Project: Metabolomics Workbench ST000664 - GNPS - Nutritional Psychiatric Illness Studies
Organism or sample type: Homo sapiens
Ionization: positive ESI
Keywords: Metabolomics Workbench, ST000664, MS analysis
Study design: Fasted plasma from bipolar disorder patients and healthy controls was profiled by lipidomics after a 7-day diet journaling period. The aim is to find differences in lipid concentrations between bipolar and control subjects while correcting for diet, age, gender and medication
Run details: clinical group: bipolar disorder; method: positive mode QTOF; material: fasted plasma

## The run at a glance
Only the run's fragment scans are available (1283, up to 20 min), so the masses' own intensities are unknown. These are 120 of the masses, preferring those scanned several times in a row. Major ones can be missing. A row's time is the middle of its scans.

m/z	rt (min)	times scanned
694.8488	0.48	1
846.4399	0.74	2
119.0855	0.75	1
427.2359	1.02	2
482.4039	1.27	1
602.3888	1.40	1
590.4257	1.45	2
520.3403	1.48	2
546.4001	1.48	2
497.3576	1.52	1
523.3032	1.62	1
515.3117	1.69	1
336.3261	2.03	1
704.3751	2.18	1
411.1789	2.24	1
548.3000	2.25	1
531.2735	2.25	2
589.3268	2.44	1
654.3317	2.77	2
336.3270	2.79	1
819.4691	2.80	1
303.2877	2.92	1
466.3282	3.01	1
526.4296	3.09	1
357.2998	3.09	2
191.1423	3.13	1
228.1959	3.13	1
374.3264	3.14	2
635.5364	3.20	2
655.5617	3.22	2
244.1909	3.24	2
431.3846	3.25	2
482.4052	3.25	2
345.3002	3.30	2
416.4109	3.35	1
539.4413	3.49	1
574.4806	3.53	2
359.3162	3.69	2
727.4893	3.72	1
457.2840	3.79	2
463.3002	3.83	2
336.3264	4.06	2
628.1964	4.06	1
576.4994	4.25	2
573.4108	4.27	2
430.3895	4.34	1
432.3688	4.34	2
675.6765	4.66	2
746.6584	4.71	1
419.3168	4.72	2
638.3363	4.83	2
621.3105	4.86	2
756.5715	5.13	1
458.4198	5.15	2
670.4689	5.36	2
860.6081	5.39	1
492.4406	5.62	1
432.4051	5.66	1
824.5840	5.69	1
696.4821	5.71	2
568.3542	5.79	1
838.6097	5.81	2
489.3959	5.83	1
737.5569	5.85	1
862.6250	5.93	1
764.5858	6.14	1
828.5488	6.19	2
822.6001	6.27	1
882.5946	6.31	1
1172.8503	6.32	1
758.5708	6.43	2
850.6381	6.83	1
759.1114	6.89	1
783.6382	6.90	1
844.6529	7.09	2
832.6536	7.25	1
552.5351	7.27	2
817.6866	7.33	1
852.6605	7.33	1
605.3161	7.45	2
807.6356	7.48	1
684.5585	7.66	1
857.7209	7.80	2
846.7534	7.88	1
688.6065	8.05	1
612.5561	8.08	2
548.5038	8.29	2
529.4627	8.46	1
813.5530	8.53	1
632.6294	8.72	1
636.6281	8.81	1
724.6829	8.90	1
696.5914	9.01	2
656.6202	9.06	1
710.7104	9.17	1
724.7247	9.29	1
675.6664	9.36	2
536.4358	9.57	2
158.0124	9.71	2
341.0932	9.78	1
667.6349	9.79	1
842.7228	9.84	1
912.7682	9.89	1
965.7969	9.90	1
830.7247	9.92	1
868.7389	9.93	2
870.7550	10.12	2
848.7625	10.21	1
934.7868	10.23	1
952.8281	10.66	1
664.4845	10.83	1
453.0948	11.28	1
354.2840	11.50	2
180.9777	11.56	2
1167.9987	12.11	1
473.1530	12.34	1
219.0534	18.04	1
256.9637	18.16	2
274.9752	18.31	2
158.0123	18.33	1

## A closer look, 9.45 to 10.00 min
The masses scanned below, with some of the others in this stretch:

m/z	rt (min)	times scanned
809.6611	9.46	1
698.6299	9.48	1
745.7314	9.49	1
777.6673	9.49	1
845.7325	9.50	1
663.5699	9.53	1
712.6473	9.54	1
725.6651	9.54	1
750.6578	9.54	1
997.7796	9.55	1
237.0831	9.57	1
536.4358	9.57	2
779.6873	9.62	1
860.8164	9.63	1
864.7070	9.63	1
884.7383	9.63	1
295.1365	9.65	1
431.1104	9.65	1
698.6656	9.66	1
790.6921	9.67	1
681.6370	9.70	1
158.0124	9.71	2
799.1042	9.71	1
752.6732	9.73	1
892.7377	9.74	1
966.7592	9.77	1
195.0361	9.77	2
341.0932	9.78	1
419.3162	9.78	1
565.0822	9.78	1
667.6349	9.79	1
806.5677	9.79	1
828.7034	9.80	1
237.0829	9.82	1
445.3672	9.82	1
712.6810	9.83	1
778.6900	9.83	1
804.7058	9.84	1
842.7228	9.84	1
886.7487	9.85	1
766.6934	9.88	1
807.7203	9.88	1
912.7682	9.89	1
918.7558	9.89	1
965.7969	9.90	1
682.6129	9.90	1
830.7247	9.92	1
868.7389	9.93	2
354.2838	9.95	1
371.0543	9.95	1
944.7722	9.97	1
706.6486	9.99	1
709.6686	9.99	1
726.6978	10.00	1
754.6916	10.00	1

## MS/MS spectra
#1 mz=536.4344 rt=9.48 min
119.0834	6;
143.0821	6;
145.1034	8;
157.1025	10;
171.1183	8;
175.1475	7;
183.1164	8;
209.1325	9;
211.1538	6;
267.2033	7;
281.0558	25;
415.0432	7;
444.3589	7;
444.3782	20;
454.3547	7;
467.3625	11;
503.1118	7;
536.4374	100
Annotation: Low-mass fragments fit 171.1183 C13H15+, 157.1025 C12H13+.

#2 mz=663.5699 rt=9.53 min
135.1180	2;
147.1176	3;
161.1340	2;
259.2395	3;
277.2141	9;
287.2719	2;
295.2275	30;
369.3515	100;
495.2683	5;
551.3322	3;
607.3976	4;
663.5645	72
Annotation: Formula candidates: C40H75N2O5+ 0.08.

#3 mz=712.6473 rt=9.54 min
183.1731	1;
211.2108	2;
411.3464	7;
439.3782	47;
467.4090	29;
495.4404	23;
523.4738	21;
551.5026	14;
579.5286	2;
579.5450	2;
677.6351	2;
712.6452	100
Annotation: [M+NH4]+ of TG 40:0, C43H82O6 (rule-based lipid annotation).
Annotated peaks: 411.3464 C25H47O4+; 439.3782 C27H51O4+; 467.4090 C29H55O4+; 495.4404 C31H59O4+; 523.4738 C33H63O4+; 551.5026 C35H67O4+; 712.6452 precursor

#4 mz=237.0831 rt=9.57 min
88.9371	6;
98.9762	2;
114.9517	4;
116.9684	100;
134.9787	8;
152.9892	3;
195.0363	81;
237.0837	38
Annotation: Likely inorganic or metal-containing ion. Confidence 0.93.

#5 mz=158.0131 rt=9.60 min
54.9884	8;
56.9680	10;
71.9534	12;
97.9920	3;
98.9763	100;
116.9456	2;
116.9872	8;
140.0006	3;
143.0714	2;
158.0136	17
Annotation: Likely inorganic or metal-containing ion. Confidence 0.80.

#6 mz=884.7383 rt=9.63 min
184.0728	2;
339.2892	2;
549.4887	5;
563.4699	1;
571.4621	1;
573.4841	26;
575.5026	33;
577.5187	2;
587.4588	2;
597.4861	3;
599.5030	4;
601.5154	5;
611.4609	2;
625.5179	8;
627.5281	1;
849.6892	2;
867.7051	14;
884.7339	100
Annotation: Tentative composition C55H98NO7+.
Annotated peaks: 339.2892 C21H39O3+; 549.4887 C35H65O4+; 563.4699 C35H63O5+; 575.5026 C37H67O4+; 577.5187 C37H69O4+; 597.4861 C39H65O4+; 599.5030 C39H67O4+; 625.5179 C41H69O4+; 867.7051 C55H95O7+; 884.7339 precursor

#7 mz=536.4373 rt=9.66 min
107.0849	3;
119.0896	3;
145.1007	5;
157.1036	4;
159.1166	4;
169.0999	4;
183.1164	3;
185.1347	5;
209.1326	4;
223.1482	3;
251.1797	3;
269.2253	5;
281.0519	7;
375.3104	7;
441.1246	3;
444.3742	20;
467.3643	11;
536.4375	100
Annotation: Unassigned.

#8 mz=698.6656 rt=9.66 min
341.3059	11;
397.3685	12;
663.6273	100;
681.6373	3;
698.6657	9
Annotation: Tentative composition C43H88NO5+.
Annotated peaks: 341.3059 C21H41O3+; 397.3685 C25H49O3+; 663.6273 C43H83O4+; 698.6657 precursor

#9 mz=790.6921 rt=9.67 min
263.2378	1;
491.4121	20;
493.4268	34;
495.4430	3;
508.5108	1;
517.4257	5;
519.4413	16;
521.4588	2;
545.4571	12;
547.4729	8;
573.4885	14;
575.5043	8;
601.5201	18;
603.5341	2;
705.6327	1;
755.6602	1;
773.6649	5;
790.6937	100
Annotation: Level 3: TG 46:3 | C49H88O6 | [M+NH4]+.
Annotated peaks: 491.4121 C31H55O4+; 493.4268 C31H57O4+; 495.4430 C31H59O4+; 517.4257 C33H57O4+; 519.4413 C33H59O4+; 521.4588 C33H61O4+; 545.4571 C35H61O4+; 547.4729 C35H63O4+; 573.4885 C37H65O4+; 575.5043 C37H67O4+; 601.5201 C39H69O4+; 603.5341 C39H71O4+; 773.6649 C49H89O6+; 790.6937 precursor

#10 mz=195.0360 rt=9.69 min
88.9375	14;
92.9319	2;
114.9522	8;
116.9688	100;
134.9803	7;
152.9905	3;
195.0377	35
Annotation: Likely inorganic or metal-containing ion. Confidence 0.80.

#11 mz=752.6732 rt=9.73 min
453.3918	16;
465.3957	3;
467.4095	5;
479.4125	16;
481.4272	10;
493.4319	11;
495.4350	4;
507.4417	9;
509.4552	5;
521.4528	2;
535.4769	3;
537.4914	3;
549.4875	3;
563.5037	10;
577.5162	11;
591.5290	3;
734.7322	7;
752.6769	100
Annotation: Lipid: TG 43:1 (C46H86O6, [M+NH4]+).
Annotated peaks: 453.3918 C28H53O4+; 465.3957 C29H53O4+; 467.4095 C29H55O4+; 479.4125 C30H55O4+; 481.4272 C30H57O4+; 507.4417 C32H59O4+; 509.4552 C32H61O4+; 535.4769 C34H63O4+; 537.4914 C34H65O4+; 549.4875 C35H65O4+; 563.5037 C36H67O4+; 577.5162 C37H69O4+; 752.6769 precursor

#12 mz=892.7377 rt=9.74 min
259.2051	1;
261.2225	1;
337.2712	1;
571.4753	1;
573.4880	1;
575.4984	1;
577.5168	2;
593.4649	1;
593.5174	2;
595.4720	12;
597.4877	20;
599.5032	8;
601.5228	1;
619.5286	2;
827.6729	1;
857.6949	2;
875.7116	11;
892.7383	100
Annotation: triacylglycerol; TG 54:8; C57H94O6; [M+NH4]+. Sum composition; the individual chains are not resolved.
Annotated peaks: 261.2225 C18H29O+; 571.4753 C37H63O4+; 573.4880 C37H65O4+; 577.5168 C37H69O4+; 593.5174 C37H69O5+; 595.4720 C39H63O4+; 597.4877 C39H65O4+; 599.5032 C39H67O4+; 619.5286 C39H71O5+; 875.7116 C57H95O6+; 892.7383 precursor

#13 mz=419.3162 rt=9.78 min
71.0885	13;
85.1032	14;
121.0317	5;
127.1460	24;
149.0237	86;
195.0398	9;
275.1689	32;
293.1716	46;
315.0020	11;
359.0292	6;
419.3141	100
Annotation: Ion formula C26H43O4+; adduct and structure open. This scan alone may not settle the call.

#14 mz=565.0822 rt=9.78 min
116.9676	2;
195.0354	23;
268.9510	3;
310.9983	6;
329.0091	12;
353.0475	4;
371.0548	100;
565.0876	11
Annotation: Formula candidates: C16H27N2O16P2+ 0.19; C27H22N2O8PS+ 0.13.

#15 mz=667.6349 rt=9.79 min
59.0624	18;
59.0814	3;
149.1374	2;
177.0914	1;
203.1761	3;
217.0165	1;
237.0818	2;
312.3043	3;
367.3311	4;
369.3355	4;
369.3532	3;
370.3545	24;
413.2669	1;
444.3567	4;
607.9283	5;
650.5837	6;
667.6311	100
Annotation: Tentative composition C41H83N2O4+. This ion alone may not settle the call.

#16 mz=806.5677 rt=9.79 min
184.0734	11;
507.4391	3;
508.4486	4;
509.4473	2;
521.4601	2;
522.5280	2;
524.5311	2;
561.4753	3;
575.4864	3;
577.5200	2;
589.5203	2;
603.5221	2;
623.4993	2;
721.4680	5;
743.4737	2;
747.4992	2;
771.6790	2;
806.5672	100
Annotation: C46H81NO8P+; most likely C46H80NO8P as [M+H]+. No structure assigned. Confidence 0.76. Likely class: Glycerophospholipids.
Annotated peaks: 184.0734 C5H15NO4P+; 507.4391 C32H59O4+; 508.4486 C28H63NO4P+; 521.4601 C33H61O4+; 522.5280 C34H68NO2+; 577.5200 C37H69O4+; 589.5203 C38H69O4+; 747.4992 C43H72O8P+; 806.5672 precursor

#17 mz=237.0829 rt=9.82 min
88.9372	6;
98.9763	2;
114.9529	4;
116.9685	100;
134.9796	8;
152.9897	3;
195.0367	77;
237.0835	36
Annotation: Likely inorganic or metal-containing ion. Confidence 0.93.

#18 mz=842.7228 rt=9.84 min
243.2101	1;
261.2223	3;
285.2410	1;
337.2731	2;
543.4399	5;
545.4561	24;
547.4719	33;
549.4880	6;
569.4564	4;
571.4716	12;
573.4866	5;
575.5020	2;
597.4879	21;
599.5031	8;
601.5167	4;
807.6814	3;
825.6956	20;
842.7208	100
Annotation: Level 3: TG 50:5 | C53H92O6 | [M+NH4]+. Only the total of carbons and double bonds is known.
Annotated peaks: 243.2101 C18H27+; 261.2223 C18H29O+; 337.2731 C21H37O3+; 543.4399 C35H59O4+; 545.4561 C35H61O4+; 547.4719 C35H63O4+; 549.4880 C35H65O4+; 569.4564 C37H61O4+; 571.4716 C37H63O4+; 573.4866 C37H65O4+; 575.5020 C37H67O4+; 597.4879 C39H65O4+; 599.5031 C39H67O4+; 601.5167 C39H69O4+; 825.6956 C53H93O6+; 842.7208 precursor

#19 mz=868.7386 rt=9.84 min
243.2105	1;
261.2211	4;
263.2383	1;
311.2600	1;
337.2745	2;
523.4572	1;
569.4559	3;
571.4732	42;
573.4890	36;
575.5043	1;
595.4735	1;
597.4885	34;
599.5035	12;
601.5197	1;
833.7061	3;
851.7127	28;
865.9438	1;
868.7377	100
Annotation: Lipid: TG 52:6 (C55H94O6, [M+NH4]+). Sum composition; the individual chains are not resolved.
Annotated peaks: 261.2211 C18H29O+; 569.4559 C37H61O4+; 571.4732 C37H63O4+; 573.4890 C37H65O4+; 597.4885 C39H65O4+; 599.5035 C39H67O4+; 833.7061 C55H93O5+; 851.7127 C55H95O6+; 868.7377 precursor

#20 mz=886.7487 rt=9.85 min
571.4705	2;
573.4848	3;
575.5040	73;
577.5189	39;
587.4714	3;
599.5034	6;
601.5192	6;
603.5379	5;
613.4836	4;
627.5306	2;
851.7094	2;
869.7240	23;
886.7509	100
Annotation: Tentative composition C55H100NO7+.
Annotated peaks: 575.5040 C37H67O4+; 577.5189 C37H69O4+; 599.5034 C39H67O4+; 601.5192 C39H69O4+; 603.5379 C39H71O4+; 613.4836 C39H65O5+; 869.7240 C55H97O7+; 886.7509 precursor

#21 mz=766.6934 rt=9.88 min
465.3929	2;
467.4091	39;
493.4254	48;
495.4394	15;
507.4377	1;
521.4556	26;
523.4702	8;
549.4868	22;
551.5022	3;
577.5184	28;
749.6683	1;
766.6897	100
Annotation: Level 3: TG 44:1 | C47H88O6 | [M+NH4]+.
Annotated peaks: 467.4091 C29H55O4+; 493.4254 C31H57O4+; 495.4394 C31H59O4+; 521.4556 C33H61O4+; 523.4702 C33H63O4+; 549.4868 C35H65O4+; 551.5022 C35H67O4+; 577.5184 C37H69O4+; 766.6897 precursor

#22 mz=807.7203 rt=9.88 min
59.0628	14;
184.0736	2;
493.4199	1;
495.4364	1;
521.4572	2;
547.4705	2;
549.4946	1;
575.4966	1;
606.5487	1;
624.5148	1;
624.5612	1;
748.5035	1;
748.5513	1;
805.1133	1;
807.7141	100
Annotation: Tentative composition C49H95N2O6+. This ion alone may not settle the call.

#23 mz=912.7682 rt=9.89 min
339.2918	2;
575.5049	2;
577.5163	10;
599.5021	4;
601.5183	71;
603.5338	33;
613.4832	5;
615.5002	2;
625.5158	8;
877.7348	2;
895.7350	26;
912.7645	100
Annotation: Tentative composition C57H102NO7+.
Annotated peaks: 577.5163 C37H69O4+; 599.5021 C39H67O4+; 601.5183 C39H69O4+; 603.5338 C39H71O4+; 613.4832 C39H65O5+; 895.7350 C57H99O7+; 912.7645 precursor

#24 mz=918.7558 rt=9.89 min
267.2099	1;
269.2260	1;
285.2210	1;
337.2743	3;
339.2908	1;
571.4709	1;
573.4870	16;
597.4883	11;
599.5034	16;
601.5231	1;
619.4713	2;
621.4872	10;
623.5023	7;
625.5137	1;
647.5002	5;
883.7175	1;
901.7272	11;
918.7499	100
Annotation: [M+NH4]+ of TG 56:9, C59H96O6 (rule-based lipid annotation). Sum composition; the individual chains are not resolved.
Annotated peaks: 267.2099 C20H27+; 269.2260 C20H29+; 285.2210 C20H29O+; 337.2743 C21H37O3+; 339.2908 C21H39O3+; 571.4709 C37H63O4+; 573.4870 C37H65O4+; 597.4883 C39H65O4+; 599.5034 C39H67O4+; 601.5231 C39H69O4+; 619.4713 C41H63O4+; 621.4872 C41H65O4+; 623.5023 C41H67O4+; 647.5002 C43H67O4+; 883.7175 C59H95O5+; 901.7272 C59H97O6+; 918.7499 precursor

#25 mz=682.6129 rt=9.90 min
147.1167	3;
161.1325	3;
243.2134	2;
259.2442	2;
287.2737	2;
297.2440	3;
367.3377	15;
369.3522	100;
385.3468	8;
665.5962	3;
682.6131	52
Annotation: [M+NH4]+ of CE 18:2;O, C45H76O3. Confidence 0.94.
Annotated peaks: 367.3377 C27H43+; 369.3522 C27H45+; 385.3468 C27H45O+; 682.6131 precursor

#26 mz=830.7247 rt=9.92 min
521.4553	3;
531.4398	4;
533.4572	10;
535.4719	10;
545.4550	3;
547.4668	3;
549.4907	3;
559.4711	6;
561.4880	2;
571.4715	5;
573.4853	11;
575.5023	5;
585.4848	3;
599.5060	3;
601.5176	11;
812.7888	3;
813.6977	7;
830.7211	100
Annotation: Lipid: TG 49:4 (C52H92O6, [M+NH4]+). Sum composition; the individual chains are not resolved.
Annotated peaks: 521.4553 C33H61O4+; 531.4398 C34H59O4+; 533.4572 C34H61O4+; 535.4719 C34H63O4+; 545.4550 C35H61O4+; 549.4907 C35H65O4+; 559.4711 C36H63O4+; 561.4880 C36H65O4+; 571.4715 C37H63O4+; 573.4853 C37H65O4+; 575.5023 C37H67O4+; 599.5060 C39H67O4+; 601.5176 C39H69O4+; 813.6977 C52H93O6+; 830.7211 precursor

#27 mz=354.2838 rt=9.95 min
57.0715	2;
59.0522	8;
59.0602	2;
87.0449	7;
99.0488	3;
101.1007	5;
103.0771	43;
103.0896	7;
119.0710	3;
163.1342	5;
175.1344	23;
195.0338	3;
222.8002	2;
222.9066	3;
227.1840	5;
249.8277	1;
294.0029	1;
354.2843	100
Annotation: Tentative composition C17H40NO6+. This scan alone may not settle the call.

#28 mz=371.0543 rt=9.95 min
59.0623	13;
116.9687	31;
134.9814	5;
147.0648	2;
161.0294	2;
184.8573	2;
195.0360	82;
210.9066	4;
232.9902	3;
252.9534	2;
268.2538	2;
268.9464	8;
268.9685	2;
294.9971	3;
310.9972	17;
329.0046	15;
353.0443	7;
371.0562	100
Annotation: Likely metal adduct ion. Confidence 0.78.

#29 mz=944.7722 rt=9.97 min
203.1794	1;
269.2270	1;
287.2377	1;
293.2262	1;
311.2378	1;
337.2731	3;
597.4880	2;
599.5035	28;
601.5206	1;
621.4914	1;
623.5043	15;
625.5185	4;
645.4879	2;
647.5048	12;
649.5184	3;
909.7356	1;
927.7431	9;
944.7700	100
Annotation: Level 3: TG 58:10 | C61H98O6 | [M+NH4]+.
Annotated peaks: 311.2378 C22H31O+; 337.2731 C21H37O3+; 597.4880 C39H65O4+; 599.5035 C39H67O4+; 623.5043 C41H67O4+; 625.5185 C41H69O4+; 645.4879 C43H65O4+; 647.5048 C43H67O4+; 649.5184 C43H69O4+; 927.7431 C61H99O6+; 944.7700 precursor

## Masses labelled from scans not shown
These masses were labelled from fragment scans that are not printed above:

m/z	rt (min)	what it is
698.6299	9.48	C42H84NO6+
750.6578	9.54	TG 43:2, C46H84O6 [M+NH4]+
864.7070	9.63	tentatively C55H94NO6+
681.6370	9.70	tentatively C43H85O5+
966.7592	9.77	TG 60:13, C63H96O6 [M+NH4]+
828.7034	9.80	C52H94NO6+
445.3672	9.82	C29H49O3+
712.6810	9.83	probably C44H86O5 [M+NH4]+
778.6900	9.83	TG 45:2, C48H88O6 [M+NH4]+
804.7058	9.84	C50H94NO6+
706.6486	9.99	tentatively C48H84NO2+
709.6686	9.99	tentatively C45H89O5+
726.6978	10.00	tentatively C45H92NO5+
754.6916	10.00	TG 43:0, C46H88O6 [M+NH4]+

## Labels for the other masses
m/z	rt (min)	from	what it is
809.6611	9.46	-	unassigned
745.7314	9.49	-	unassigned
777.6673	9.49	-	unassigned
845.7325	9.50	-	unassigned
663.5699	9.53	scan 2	unassigned
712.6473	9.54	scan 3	TG 40:0, C43H82O6 [M+NH4]+
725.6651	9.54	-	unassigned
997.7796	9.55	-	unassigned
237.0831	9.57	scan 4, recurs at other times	probably an inorganic or metal-containing ion (perhaps background, or a peak's tail)
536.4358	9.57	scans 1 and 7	unassigned
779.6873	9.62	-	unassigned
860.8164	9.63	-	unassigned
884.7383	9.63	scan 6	tentatively C55H98NO7+
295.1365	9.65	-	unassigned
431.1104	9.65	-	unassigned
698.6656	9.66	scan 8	tentatively C43H88NO5+
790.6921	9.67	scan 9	TG 46:3, C49H88O6 [M+NH4]+
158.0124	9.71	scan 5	probably an inorganic or metal-containing ion
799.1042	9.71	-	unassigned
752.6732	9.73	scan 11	TG 43:1, C46H86O6 [M+NH4]+
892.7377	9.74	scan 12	TG 54:8, C57H94O6 [M+NH4]+
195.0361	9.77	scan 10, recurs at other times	probably an inorganic or metal-containing ion (perhaps background, or a peak's tail)
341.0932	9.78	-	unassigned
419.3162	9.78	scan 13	probably C26H43O4+
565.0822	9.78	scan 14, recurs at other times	unassigned (perhaps background, or a peak's tail)
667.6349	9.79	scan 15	tentatively C41H83N2O4+
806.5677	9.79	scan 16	probably C46H80NO8P [M+H]+
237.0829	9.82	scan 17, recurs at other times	probably an inorganic or metal-containing ion (perhaps background, or a peak's tail)
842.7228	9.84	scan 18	TG 50:5, C53H92O6 [M+NH4]+
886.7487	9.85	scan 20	tentatively C55H100NO7+
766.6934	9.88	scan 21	TG 44:1, C47H88O6 [M+NH4]+
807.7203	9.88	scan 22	tentatively C49H95N2O6+
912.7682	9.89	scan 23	tentatively C57H102NO7+
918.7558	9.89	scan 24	TG 56:9, C59H96O6 [M+NH4]+
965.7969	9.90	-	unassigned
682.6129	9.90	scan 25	CE 18:2;O, C45H76O3 [M+NH4]+
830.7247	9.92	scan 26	TG 49:4, C52H92O6 [M+NH4]+
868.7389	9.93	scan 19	TG 52:6, C55H94O6 [M+NH4]+
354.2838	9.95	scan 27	tentatively C17H40NO6+
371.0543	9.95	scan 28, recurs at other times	probably a metal adduct ion (perhaps background, or a peak's tail)
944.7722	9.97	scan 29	TG 58:10, C61H98O6 [M+NH4]+